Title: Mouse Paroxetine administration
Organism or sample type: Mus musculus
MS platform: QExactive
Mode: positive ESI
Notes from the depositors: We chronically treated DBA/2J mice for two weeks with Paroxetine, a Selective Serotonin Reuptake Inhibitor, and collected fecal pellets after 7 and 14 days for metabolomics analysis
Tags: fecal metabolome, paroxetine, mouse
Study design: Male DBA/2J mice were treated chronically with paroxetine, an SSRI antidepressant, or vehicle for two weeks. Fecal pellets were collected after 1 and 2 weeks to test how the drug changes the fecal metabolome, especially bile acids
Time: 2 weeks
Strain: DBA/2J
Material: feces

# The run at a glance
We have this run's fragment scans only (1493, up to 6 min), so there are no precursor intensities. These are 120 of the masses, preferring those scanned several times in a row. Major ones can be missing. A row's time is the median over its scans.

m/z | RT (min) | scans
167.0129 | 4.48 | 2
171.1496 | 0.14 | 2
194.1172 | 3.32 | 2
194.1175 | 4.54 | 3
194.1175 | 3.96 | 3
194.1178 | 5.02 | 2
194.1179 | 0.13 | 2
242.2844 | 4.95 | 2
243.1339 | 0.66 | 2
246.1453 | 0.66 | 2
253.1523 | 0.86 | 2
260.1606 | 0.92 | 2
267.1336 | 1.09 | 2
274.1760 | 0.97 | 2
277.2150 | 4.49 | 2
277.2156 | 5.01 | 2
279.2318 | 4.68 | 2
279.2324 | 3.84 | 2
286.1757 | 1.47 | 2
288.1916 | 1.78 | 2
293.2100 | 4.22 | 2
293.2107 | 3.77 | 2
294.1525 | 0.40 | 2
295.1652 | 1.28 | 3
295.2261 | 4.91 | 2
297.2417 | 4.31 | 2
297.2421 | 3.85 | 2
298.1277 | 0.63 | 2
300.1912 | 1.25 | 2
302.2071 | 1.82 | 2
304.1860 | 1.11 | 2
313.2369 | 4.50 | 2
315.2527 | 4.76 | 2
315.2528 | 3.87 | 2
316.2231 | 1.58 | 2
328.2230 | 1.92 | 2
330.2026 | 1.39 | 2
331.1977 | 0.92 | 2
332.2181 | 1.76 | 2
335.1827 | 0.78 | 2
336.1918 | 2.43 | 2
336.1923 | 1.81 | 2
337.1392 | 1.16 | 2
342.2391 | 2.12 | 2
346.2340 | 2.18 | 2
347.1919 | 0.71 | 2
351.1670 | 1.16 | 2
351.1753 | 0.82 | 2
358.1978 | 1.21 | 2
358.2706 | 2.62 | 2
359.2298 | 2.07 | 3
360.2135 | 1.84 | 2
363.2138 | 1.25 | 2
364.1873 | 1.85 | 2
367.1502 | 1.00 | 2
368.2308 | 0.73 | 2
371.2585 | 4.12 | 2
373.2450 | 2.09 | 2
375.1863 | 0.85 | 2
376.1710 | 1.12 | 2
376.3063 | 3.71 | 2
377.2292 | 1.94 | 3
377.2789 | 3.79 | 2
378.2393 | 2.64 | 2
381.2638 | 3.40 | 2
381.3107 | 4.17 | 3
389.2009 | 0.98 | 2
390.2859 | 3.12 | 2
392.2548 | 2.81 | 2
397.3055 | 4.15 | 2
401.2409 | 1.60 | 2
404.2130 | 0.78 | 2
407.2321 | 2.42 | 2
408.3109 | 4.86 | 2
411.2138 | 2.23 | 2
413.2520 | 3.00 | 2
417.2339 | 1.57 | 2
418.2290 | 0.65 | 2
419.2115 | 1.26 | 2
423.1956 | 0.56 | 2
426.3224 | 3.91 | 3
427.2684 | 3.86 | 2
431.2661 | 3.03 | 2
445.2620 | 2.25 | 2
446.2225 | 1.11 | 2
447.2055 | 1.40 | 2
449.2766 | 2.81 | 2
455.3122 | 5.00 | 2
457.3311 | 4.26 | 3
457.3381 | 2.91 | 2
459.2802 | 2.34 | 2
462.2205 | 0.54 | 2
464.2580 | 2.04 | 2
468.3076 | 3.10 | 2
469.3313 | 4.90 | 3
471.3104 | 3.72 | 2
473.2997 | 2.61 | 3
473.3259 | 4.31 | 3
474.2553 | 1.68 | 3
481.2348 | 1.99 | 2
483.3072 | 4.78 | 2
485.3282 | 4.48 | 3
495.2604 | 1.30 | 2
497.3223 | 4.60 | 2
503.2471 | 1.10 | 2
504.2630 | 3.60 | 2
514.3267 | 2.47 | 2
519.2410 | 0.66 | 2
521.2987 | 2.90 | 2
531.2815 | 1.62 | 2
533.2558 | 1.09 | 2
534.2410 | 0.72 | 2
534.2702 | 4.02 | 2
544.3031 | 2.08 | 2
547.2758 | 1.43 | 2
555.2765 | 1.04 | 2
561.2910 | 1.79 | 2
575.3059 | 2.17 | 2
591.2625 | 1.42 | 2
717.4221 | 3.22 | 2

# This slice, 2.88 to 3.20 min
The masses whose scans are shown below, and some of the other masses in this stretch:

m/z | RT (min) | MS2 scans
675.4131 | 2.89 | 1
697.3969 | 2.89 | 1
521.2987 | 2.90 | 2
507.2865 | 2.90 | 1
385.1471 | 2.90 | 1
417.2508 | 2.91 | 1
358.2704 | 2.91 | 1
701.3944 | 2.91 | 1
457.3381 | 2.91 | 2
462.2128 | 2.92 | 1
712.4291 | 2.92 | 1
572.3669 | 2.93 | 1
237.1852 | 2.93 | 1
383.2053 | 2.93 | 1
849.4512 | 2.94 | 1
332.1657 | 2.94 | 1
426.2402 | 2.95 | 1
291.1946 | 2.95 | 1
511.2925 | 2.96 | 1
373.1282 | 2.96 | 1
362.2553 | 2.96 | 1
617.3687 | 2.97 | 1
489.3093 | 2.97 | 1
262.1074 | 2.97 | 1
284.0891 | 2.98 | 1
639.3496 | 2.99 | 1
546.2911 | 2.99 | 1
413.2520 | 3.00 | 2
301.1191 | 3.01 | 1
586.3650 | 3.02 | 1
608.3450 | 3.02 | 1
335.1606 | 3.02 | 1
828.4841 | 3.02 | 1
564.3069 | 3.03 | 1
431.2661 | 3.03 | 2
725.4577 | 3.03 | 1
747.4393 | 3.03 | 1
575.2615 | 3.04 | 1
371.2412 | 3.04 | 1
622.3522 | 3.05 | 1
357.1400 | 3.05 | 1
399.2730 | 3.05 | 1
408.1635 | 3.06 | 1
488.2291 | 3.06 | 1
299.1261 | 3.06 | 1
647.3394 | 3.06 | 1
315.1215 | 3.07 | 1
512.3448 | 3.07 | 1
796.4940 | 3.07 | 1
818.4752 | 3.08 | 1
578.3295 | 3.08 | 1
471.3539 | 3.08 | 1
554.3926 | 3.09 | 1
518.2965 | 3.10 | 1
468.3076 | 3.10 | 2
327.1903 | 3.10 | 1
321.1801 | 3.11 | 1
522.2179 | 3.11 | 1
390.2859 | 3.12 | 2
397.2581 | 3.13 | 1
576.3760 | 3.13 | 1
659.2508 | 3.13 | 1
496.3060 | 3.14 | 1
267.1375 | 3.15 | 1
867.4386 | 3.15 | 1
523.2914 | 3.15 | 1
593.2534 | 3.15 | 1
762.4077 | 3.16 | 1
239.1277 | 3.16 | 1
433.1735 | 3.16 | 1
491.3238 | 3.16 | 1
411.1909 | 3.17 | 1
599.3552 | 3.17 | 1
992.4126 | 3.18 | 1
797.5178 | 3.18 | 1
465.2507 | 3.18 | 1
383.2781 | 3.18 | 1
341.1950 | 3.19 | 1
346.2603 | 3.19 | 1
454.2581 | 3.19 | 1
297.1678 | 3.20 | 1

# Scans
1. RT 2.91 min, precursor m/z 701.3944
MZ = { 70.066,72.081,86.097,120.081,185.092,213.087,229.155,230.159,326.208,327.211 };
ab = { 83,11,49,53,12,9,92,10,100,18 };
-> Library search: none. Formula: undetermined. By mass alone: 86.097 C5H12N+, 72.081 C4H10N+, 70.066 C4H8N+. Commonly read as 86.097 (leucine or isoleucine immonium), 70.066 (proline immonium), though other structures fit.

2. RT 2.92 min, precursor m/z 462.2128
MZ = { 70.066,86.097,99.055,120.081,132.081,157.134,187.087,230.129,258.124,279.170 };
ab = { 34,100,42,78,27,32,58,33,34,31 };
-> [M+H]+ of C25H27N5O4; probably CC(N)C(=O)NC(Cc1c[nH]c2ccccc12)C(=O)NC(Cc1c[nH]c2ccccc12)C(=O)O or a near isomer. Class: Polypeptides.

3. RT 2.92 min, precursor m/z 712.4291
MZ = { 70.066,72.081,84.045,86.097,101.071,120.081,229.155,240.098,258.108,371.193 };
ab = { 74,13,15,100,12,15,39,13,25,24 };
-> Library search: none. Formula: undetermined. By mass alone: 101.071 C4H9N2O+, 86.097 C5H12N+, 84.045 C4H6NO+, 72.081 C4H10N+, 70.066 C4H8N+. Commonly read as 86.097 (leucine or isoleucine immonium), 70.066 (proline immonium), though other structures fit.

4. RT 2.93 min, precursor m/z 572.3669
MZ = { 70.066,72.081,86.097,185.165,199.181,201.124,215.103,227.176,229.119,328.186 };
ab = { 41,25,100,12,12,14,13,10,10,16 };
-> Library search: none. Formula: undetermined. By mass alone: 86.097 C5H12N+, 72.081 C4H10N+, 70.066 C4H8N+. Commonly read as 86.097 (leucine or isoleucine immonium), 70.066 (proline immonium), though other structures fit.

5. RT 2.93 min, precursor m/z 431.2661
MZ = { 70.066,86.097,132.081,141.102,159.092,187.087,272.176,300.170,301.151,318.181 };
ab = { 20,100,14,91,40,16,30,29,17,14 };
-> Likely formula C23H34N4O4 ([M+H]+, ion C23H35N4O4+).
Chance of each structure for C23H34N4O4 [M+H]+: CCC(C)C(N)C(=O)NC(Cc1c[nH]c2ccccc12)C(=O)NC(C(=O)O)C(C)CC 0.06 | CCC(C)C(NC(=O)C(Cc1c[nH]c2ccccc12)NC(=O)C(N)CC(C)C)C(=O)O 0.04 | not listed 0.90

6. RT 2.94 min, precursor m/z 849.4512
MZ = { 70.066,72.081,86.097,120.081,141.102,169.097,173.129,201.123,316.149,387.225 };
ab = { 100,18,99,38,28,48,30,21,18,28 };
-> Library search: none. Formula: undetermined. By mass alone: 86.097 C5H12N+, 72.081 C4H10N+, 70.066 C4H8N+. Commonly read as 86.097 (leucine or isoleucine immonium), 70.066 (proline immonium), though other structures fit.

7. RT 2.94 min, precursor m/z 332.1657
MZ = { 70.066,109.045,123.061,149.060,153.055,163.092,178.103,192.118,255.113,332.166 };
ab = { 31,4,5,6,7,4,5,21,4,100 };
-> Tentatively COc1cc(OCC2CNCCC2c2ccc(F)cc2)ccc1O (C19H22FNO3, [M+H]+).
Chance of each structure for C19H22FNO3 [M+H]+: COc1cc(OCC2CNCCC2c2ccc(F)cc2)ccc1O 0.64 | COc1ccc(OCC2CNCCC2c2ccc(F)cc2)cc1O 0.07 | not listed 0.29

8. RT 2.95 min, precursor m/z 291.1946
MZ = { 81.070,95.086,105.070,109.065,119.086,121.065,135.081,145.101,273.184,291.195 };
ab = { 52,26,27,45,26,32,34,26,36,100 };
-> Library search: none. Formula: undetermined. Neutral losses: H2O to 273.184. By mass alone: 145.101 C11H13+, 119.086 C9H11+, 105.070 C8H9+, 95.086 C7H11+, 81.070 C6H9+.

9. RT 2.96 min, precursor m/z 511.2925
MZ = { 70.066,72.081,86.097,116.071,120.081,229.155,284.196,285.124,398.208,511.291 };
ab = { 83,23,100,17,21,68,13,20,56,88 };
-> Tentative composition C26H40N4NaO5+. Another ion of the same compound would help confirm this.

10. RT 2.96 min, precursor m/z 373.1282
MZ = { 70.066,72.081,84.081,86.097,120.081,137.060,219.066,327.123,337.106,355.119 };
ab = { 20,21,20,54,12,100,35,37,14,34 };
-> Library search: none. Formula: undetermined. Neutral losses: H2O to 355.119, 2 H2O to 337.106, CH2O2 to 327.123. By mass alone: 86.097 C5H12N+, 84.081 C5H10N+, 72.081 C4H10N+, 70.066 C4H8N+. Commonly read as 86.097 (leucine or isoleucine immonium), 84.081 (lysine or pipecolate immonium), 70.066 (proline immonium), though other structures fit.

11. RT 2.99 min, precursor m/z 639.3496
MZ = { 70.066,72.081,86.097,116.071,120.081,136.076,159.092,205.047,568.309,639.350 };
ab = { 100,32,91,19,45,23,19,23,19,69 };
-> Likely formula C31H48N6O7 ([M+Na]+, ion C31H48N6NaO7+). Class: Polypeptides. Another ion of the same compound would help confirm this.

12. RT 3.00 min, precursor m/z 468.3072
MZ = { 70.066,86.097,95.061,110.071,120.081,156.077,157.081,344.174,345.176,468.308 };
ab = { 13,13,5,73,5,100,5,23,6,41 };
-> Likely formula C24H41N3O6 ([M+H]+, ion C24H42N3O6+). Class: Carboxylic acids and derivatives. A better scan would help confirm this.

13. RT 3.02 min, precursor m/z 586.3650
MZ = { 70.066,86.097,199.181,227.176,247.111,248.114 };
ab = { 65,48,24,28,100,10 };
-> Likely formula C28H51N5O6S ([M+H]+, ion C28H52N5O6S+). A better scan would help confirm this.

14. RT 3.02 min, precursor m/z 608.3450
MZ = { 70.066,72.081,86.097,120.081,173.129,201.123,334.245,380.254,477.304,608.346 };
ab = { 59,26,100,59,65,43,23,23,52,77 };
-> Comes out with scan 13, and the two masses fit one molecule, C28H51N5O6S, as [M+H]+ there and [M+Na]+ here. Going by this scan only: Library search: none. Formula: undetermined. By mass alone: 86.097 C5H12N+, 72.081 C4H10N+, 70.066 C4H8N+. Commonly read as 86.097 (leucine or isoleucine immonium), 70.066 (proline immonium), though other structures fit.

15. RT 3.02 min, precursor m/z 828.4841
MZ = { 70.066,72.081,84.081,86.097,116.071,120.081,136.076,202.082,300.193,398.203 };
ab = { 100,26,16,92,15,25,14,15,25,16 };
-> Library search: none. Formula: undetermined. By mass alone: 116.071 C5H10NO2+, 86.097 C5H12N+, 84.081 C5H10N+, 72.081 C4H10N+, 70.066 C4H8N+. Commonly read as 86.097 (leucine or isoleucine immonium), 84.081 (lysine or pipecolate immonium), 70.066 (proline immonium), though other structures fit.

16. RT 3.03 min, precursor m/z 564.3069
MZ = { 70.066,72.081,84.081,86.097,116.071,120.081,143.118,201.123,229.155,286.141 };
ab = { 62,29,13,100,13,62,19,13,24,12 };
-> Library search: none. Formula: undetermined. By mass alone: 143.118 C7H15N2O+, 86.097 C5H12N+, 84.081 C5H10N+, 72.081 C4H10N+, 70.066 C4H8N+. Commonly read as 86.097 (leucine or isoleucine immonium), 70.066 (proline immonium), though other structures fit.

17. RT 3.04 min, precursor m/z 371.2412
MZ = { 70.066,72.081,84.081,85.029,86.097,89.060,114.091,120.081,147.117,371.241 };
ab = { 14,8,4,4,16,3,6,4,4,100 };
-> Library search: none. Formula: undetermined. By mass alone: 147.117 C11H15+, 86.097 C5H12N+, 84.081 C5H10N+, 72.081 C4H10N+, 70.066 C4H8N+. Commonly read as 86.097 (leucine or isoleucine immonium), 84.081 (lysine or pipecolate immonium), 70.066 (proline immonium), though other structures fit.

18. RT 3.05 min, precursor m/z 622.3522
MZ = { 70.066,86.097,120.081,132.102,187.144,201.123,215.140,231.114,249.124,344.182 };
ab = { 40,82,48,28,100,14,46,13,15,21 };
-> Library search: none. Formula: undetermined. By mass alone: 86.097 C5H12N+, 70.066 C4H8N+. Commonly read as 86.097 (leucine or isoleucine immonium), 70.066 (proline immonium), though other structures fit.

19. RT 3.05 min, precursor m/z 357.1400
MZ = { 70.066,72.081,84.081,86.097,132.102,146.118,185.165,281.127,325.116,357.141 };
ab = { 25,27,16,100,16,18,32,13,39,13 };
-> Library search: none. Tentative formulas, best first: C14H21N4O7+, score 0.12. By mass alone: 132.102 C6H14NO2+, 86.097 C5H12N+, 84.081 C5H10N+, 72.081 C4H10N+, 70.066 C4H8N+. Commonly read as 86.097 (leucine or isoleucine immonium), 84.081 (lysine or pipecolate immonium), 70.066 (proline immonium), though other structures fit.

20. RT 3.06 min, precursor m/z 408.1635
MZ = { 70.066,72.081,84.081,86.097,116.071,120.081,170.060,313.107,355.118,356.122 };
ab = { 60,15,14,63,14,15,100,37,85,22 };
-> Tentative composition C20H26NO8+. A better scan would help confirm this.

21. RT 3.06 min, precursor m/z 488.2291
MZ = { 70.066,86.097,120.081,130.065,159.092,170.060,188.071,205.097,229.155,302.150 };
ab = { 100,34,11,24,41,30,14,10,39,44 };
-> Fragment formulas: 302.150 C16H20N3O3+, 159.092 C10H11N2+, 70.066 C4H8N+. [M+H]+ of C27H29N5O4; probably NC(Cc1c[nH]c2ccccc12)C(=O)N1CCCC1C(=O)NC(Cc1c[nH]c2ccccc12)C(=O)O or a near isomer.

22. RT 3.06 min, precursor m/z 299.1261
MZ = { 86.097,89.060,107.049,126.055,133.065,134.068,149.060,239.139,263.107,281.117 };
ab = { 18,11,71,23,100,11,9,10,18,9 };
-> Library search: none. Formula: undetermined. By mass alone: 89.060 C4H9O2+, 86.097 C5H12N+. Commonly read as 86.097 (leucine or isoleucine immonium), though other structures fit.

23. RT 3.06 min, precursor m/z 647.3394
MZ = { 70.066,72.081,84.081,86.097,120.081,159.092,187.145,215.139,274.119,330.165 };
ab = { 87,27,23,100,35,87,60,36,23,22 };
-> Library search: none. Formula: undetermined. By mass alone: 159.092 C10H11N2+, 86.097 C5H12N+, 84.081 C5H10N+, 72.081 C4H10N+, 70.066 C4H8N+. Commonly read as 159.092 (tryptophan immonium), 86.097 (leucine or isoleucine immonium), 84.081 (lysine or pipecolate immonium), though other structures fit.

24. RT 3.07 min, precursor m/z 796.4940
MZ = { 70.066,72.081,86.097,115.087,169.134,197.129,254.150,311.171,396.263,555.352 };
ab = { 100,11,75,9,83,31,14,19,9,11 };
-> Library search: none. Formula: undetermined. By mass alone: 115.087 C5H11N2O+, 86.097 C5H12N+, 72.081 C4H10N+, 70.066 C4H8N+. Commonly read as 86.097 (leucine or isoleucine immonium), 70.066 (proline immonium), though other structures fit.

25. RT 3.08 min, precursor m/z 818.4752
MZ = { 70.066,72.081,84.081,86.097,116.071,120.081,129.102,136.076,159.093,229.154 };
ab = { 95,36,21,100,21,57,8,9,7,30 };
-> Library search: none. Formula: undetermined. By mass alone: 116.071 C5H10NO2+, 86.097 C5H12N+, 84.081 C5H10N+, 72.081 C4H10N+, 70.066 C4H8N+. Commonly read as 86.097 (leucine or isoleucine immonium), 84.081 (lysine or pipecolate immonium), 70.066 (proline immonium), though other structures fit.

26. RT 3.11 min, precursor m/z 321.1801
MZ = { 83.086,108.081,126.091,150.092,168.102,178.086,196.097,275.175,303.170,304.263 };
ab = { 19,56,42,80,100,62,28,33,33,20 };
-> Likely formula C17H24N2O4 ([M+H]+, ion C17H25N2O4+).

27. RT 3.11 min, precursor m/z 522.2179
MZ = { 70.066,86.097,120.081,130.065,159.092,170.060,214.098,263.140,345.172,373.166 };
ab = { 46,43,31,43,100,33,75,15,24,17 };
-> [M+H]+ of C27H31N5O4S; probably CSCCC(NC(=O)C(Cc1c[nH]c2ccccc12)NC(=O)C(N)Cc1c[nH]c2ccccc12)C(=O)O or a near isomer.

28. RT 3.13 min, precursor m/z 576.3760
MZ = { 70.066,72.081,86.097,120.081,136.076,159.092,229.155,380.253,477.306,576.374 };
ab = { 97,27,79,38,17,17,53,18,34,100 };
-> Tentative composition C29H54NO10+. The call may need more than this one scan.

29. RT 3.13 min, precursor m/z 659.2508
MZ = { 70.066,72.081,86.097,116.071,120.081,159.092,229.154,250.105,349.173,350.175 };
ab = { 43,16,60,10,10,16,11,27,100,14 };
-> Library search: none. Tentative formulas, best first: C25H43N2O18+, score 0.36. By mass alone: 159.092 C10H11N2+, 116.071 C5H10NO2+, 86.097 C5H12N+, 72.081 C4H10N+, 70.066 C4H8N+. Commonly read as 159.092 (tryptophan immonium), 86.097 (leucine or isoleucine immonium), 70.066 (proline immonium), though other structures fit.

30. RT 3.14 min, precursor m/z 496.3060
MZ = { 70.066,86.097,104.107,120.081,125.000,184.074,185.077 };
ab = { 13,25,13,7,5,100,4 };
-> [M+H]+ of PC 15:0, C23H46NO8P.

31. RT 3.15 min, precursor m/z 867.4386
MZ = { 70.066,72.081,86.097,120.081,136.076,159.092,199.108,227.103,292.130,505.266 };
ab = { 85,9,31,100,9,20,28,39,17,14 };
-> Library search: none. Formula: undetermined. By mass alone: 159.092 C10H11N2+, 136.076 C8H10NO+, 86.097 C5H12N+, 72.081 C4H10N+, 70.066 C4H8N+. Commonly read as 159.092 (tryptophan immonium), 86.097 (leucine or isoleucine immonium), 70.066 (proline immonium), though other structures fit.

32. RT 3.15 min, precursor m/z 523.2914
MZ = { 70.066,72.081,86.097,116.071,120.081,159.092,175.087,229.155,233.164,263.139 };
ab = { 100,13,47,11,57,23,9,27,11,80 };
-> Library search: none. Formula: undetermined. By mass alone: 159.092 C10H11N2+, 116.071 C5H10NO2+, 86.097 C5H12N+, 72.081 C4H10N+, 70.066 C4H8N+. Commonly read as 159.092 (tryptophan immonium), 86.097 (leucine or isoleucine immonium), 70.066 (proline immonium), though other structures fit.

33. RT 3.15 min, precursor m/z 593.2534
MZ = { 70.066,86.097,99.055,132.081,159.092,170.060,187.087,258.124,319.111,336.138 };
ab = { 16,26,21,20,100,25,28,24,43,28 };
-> Likely formula C30H36N6O5S ([M+H]+, ion C30H37N6O5S+).
Chance of each structure for C30H36N6O5S [M+H]+: CSCCC(NC(=O)C(Cc1c[nH]c2ccccc12)NC(=O)C(Cc1c[nH]c2ccccc12)NC(=O)C(C)N)C(=O)O (in silico) 0.09 | CSCCC(NC(=O)C(Cc1c[nH]c2ccccc12)NC(=O)C(C)NC(=O)C(N)Cc1c[nH]c2ccccc12)C(=O)O (in silico) 0.06 | not listed 0.85

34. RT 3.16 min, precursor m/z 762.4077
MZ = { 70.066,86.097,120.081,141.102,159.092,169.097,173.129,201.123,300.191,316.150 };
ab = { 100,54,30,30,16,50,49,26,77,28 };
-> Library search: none. Formula: undetermined. By mass alone: 159.092 C10H11N2+, 86.097 C5H12N+, 70.066 C4H8N+. Commonly read as 159.092 (tryptophan immonium), 86.097 (leucine or isoleucine immonium), 70.066 (proline immonium), though other structures fit.

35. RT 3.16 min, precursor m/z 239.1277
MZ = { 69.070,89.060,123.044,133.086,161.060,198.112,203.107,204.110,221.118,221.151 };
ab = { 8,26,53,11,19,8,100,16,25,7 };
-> Fragment formulas: 203.107 C13H15O2+, 123.044 C7H7O2+, 89.060 C4H9O2+. Likely formula C13H18O4 ([M+H]+, ion C13H19O4+).

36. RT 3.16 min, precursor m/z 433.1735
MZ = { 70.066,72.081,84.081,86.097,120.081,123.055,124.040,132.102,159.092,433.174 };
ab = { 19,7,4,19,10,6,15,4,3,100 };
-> Tentatively COc1cc(C=CC(=O)NCCCCNC(=O)C=Cc2ccc(O)cc2)ccc1O (C23H26N2O5, [M+Na]+). Class: Cinnamic acids and derivatives. Another ion of the same compound would help confirm this.

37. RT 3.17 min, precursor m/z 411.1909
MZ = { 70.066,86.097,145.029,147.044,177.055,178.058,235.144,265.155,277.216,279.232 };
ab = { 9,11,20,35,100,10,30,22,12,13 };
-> Elutes with scan 36, and together they fit one molecule, C23H26N2O5, as [M+Na]+ there and [M+H]+ here. Fragment formulas: 265.155 C14H21N2O3+, 235.144 C13H19N2O2+, 177.055 C10H9O3+, 147.044 C9H7O2+, 145.029 C9H5O2+, 86.097 C5H12N+. [M+H]+ of C23H26N2O5, probably COc1cc(C=CC(=O)NCCCCNC(=O)C=Cc2ccc(O)cc2)ccc1O.
Chance of each structure for C23H26N2O5 [M+H]+: COc1cc(C=CC(=O)NCCCCNC(=O)C=Cc2ccc(O)cc2)ccc1O 0.70 | Coumaroyl feruloylputrescine, COc1cc(C=CC(=O)N(CCCCN)C(=O)C=Cc2ccc(O)cc2)ccc1O 0.04 | not listed 0.26

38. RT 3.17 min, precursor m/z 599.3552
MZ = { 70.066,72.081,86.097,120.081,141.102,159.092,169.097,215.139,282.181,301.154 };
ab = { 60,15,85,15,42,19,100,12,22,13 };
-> Tentatively CCC(C)C(NC(=O)C(C)NC(=O)C1CCCN1C(=O)C(N)Cc1c[nH]c2ccccc12)C(=O)NC(CC(C)C)C(=O)O or a related isomer (C31H46N6O6, [M+H]+).

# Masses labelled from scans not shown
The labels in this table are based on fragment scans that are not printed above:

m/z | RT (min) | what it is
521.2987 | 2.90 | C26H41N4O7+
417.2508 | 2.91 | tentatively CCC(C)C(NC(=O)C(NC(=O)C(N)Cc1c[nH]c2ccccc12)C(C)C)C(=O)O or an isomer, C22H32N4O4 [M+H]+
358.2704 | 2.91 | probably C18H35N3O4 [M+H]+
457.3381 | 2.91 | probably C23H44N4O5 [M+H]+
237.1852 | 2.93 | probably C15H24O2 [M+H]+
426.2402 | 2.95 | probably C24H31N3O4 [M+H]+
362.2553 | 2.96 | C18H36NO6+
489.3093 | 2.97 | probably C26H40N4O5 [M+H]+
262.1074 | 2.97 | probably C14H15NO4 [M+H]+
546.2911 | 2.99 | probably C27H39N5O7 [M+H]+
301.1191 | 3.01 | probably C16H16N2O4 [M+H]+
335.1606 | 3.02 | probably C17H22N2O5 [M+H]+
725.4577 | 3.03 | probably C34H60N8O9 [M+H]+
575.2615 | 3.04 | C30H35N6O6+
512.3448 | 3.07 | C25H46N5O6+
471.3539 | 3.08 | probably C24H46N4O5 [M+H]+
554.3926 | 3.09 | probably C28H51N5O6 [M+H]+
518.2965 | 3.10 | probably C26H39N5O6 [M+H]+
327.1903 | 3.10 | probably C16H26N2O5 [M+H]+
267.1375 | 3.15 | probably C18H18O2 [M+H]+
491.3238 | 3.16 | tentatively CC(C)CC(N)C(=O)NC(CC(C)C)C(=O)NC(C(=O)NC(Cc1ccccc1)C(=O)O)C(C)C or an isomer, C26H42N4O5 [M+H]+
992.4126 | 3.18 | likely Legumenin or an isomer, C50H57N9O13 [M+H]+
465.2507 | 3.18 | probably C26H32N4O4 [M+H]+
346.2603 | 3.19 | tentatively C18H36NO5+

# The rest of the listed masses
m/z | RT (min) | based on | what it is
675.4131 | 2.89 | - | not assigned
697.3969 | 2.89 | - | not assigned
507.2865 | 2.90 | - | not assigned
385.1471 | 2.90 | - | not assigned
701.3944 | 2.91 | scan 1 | not assigned
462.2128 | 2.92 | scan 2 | likely CC(N)C(=O)NC(Cc1c[nH]c2ccccc12)C(=O)NC(Cc1c[nH]c2ccccc12)C(=O)O or an isomer, C25H27N5O4 [M+H]+
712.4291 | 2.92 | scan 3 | not assigned
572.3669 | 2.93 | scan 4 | not assigned
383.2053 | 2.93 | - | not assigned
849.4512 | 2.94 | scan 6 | not assigned
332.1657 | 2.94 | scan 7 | tentatively COc1cc(OCC2CNCCC2c2ccc(F)cc2)ccc1O, C19H22FNO3 [M+H]+
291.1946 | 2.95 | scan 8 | not assigned
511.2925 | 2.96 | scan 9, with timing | probably [M+Na]+ of the molecule that gives 489.3093 (C26H40N4O5)
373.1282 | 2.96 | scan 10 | not assigned
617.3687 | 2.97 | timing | probably [M+H]+ of the molecule that gives 639.3496 (C31H48N6O7)
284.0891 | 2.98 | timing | probably [M+Na]+ of the molecule that gives 262.1074 (C14H15NO4)
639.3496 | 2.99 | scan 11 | probably C31H48N6O7 [M+Na]+
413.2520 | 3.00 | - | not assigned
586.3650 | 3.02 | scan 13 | probably C28H51N5O6S [M+H]+
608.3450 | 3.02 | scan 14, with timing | probably [M+Na]+ of the molecule that gives 586.3650 (C28H51N5O6S)
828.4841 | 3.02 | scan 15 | not assigned
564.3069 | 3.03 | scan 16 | not assigned
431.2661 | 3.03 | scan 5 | probably C23H34N4O4 [M+H]+
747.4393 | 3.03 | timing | probably [M+Na]+ of the molecule that gives 725.4577 (C34H60N8O9)
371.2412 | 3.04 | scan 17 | not assigned
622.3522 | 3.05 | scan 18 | not assigned
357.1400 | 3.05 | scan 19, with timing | probably [M+Na]+ of the molecule that gives 335.1606 (C17H22N2O5)
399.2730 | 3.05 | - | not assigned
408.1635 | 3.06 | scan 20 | tentatively C20H26NO8+
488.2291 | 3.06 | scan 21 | likely NC(Cc1c[nH]c2ccccc12)C(=O)N1CCCC1C(=O)NC(Cc1c[nH]c2ccccc12)C(=O)O or an isomer, C27H29N5O4 [M+H]+
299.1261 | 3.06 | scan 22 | not assigned
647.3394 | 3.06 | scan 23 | not assigned
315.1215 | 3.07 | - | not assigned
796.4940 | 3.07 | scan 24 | not assigned
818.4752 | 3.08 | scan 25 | not assigned
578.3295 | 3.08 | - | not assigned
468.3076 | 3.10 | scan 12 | probably C24H41N3O6 [M+H]+
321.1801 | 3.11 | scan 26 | probably C17H24N2O4 [M+H]+
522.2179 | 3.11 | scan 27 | likely CSCCC(NC(=O)C(Cc1c[nH]c2ccccc12)NC(=O)C(N)Cc1c[nH]c2ccccc12)C(=O)O or an isomer, C27H31N5O4S [M+H]+
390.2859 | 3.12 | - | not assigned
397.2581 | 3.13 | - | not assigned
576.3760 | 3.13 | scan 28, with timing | tentatively C29H54NO10+, though it may just be [M+Na]+ of the molecule that gives 554.3926 (C28H51N5O6)
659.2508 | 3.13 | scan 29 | not assigned
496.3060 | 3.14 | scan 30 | PC 15:0, C23H46NO8P [M+H]+
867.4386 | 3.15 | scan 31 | not assigned
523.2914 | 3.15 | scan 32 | not assigned
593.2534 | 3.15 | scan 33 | probably C30H36N6O5S [M+H]+
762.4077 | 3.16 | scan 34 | not assigned
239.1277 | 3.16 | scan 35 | probably C13H18O4 [M+H]+
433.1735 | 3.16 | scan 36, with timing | probably [M+Na]+ of the molecule that gives 411.1909 (C23H26N2O5)
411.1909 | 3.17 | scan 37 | likely COc1cc(C=CC(=O)NCCCCNC(=O)C=Cc2ccc(O)cc2)ccc1O, C23H26N2O5 [M+H]+
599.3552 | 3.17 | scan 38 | tentatively CCC(C)C(NC(=O)C(C)NC(=O)C1CCCN1C(=O)C(N)Cc1c[nH]c2ccccc12)C(=O)NC(CC(C)C)C(=O)O or an isomer, C31H46N6O6 [M+H]+
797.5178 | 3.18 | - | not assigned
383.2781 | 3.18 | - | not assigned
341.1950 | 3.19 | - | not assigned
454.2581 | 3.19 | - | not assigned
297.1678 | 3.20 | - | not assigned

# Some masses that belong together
- At 2.97 min, 2 masses probably come from one molecule, C26H40N4O5: 489.3093 [M+H]+ and 511.2925 [M+Na]+.
- At 2.97 min, 2 masses probably come from one molecule, C14H15NO4: 262.1074 [M+H]+ and 284.0891 [M+Na]+.
- At 2.99 min, 2 masses probably come from one molecule, C31H48N6O7: 639.3496 [M+Na]+ and 617.3687 [M+H]+.
- At 3.02 min, 2 masses probably come from one molecule, C28H51N5O6S: 586.3650 [M+H]+ and 608.3450 [M+Na]+.
- At 3.02 min, 2 masses probably come from one molecule, C17H22N2O5: 335.1606 [M+H]+ and 357.1400 [M+Na]+.
- At 3.03 min, 2 masses probably come from one molecule, C34H60N8O9: 725.4577 [M+H]+ and 747.4393 [M+Na]+.
- At 3.17 min, 2 masses probably come from one molecule, likely COc1cc(C=CC(=O)NCCCCNC(=O)C=Cc2ccc(O)cc2)ccc1O (C23H26N2O5): 411.1909 [M+H]+ and 433.1735 [M+Na]+.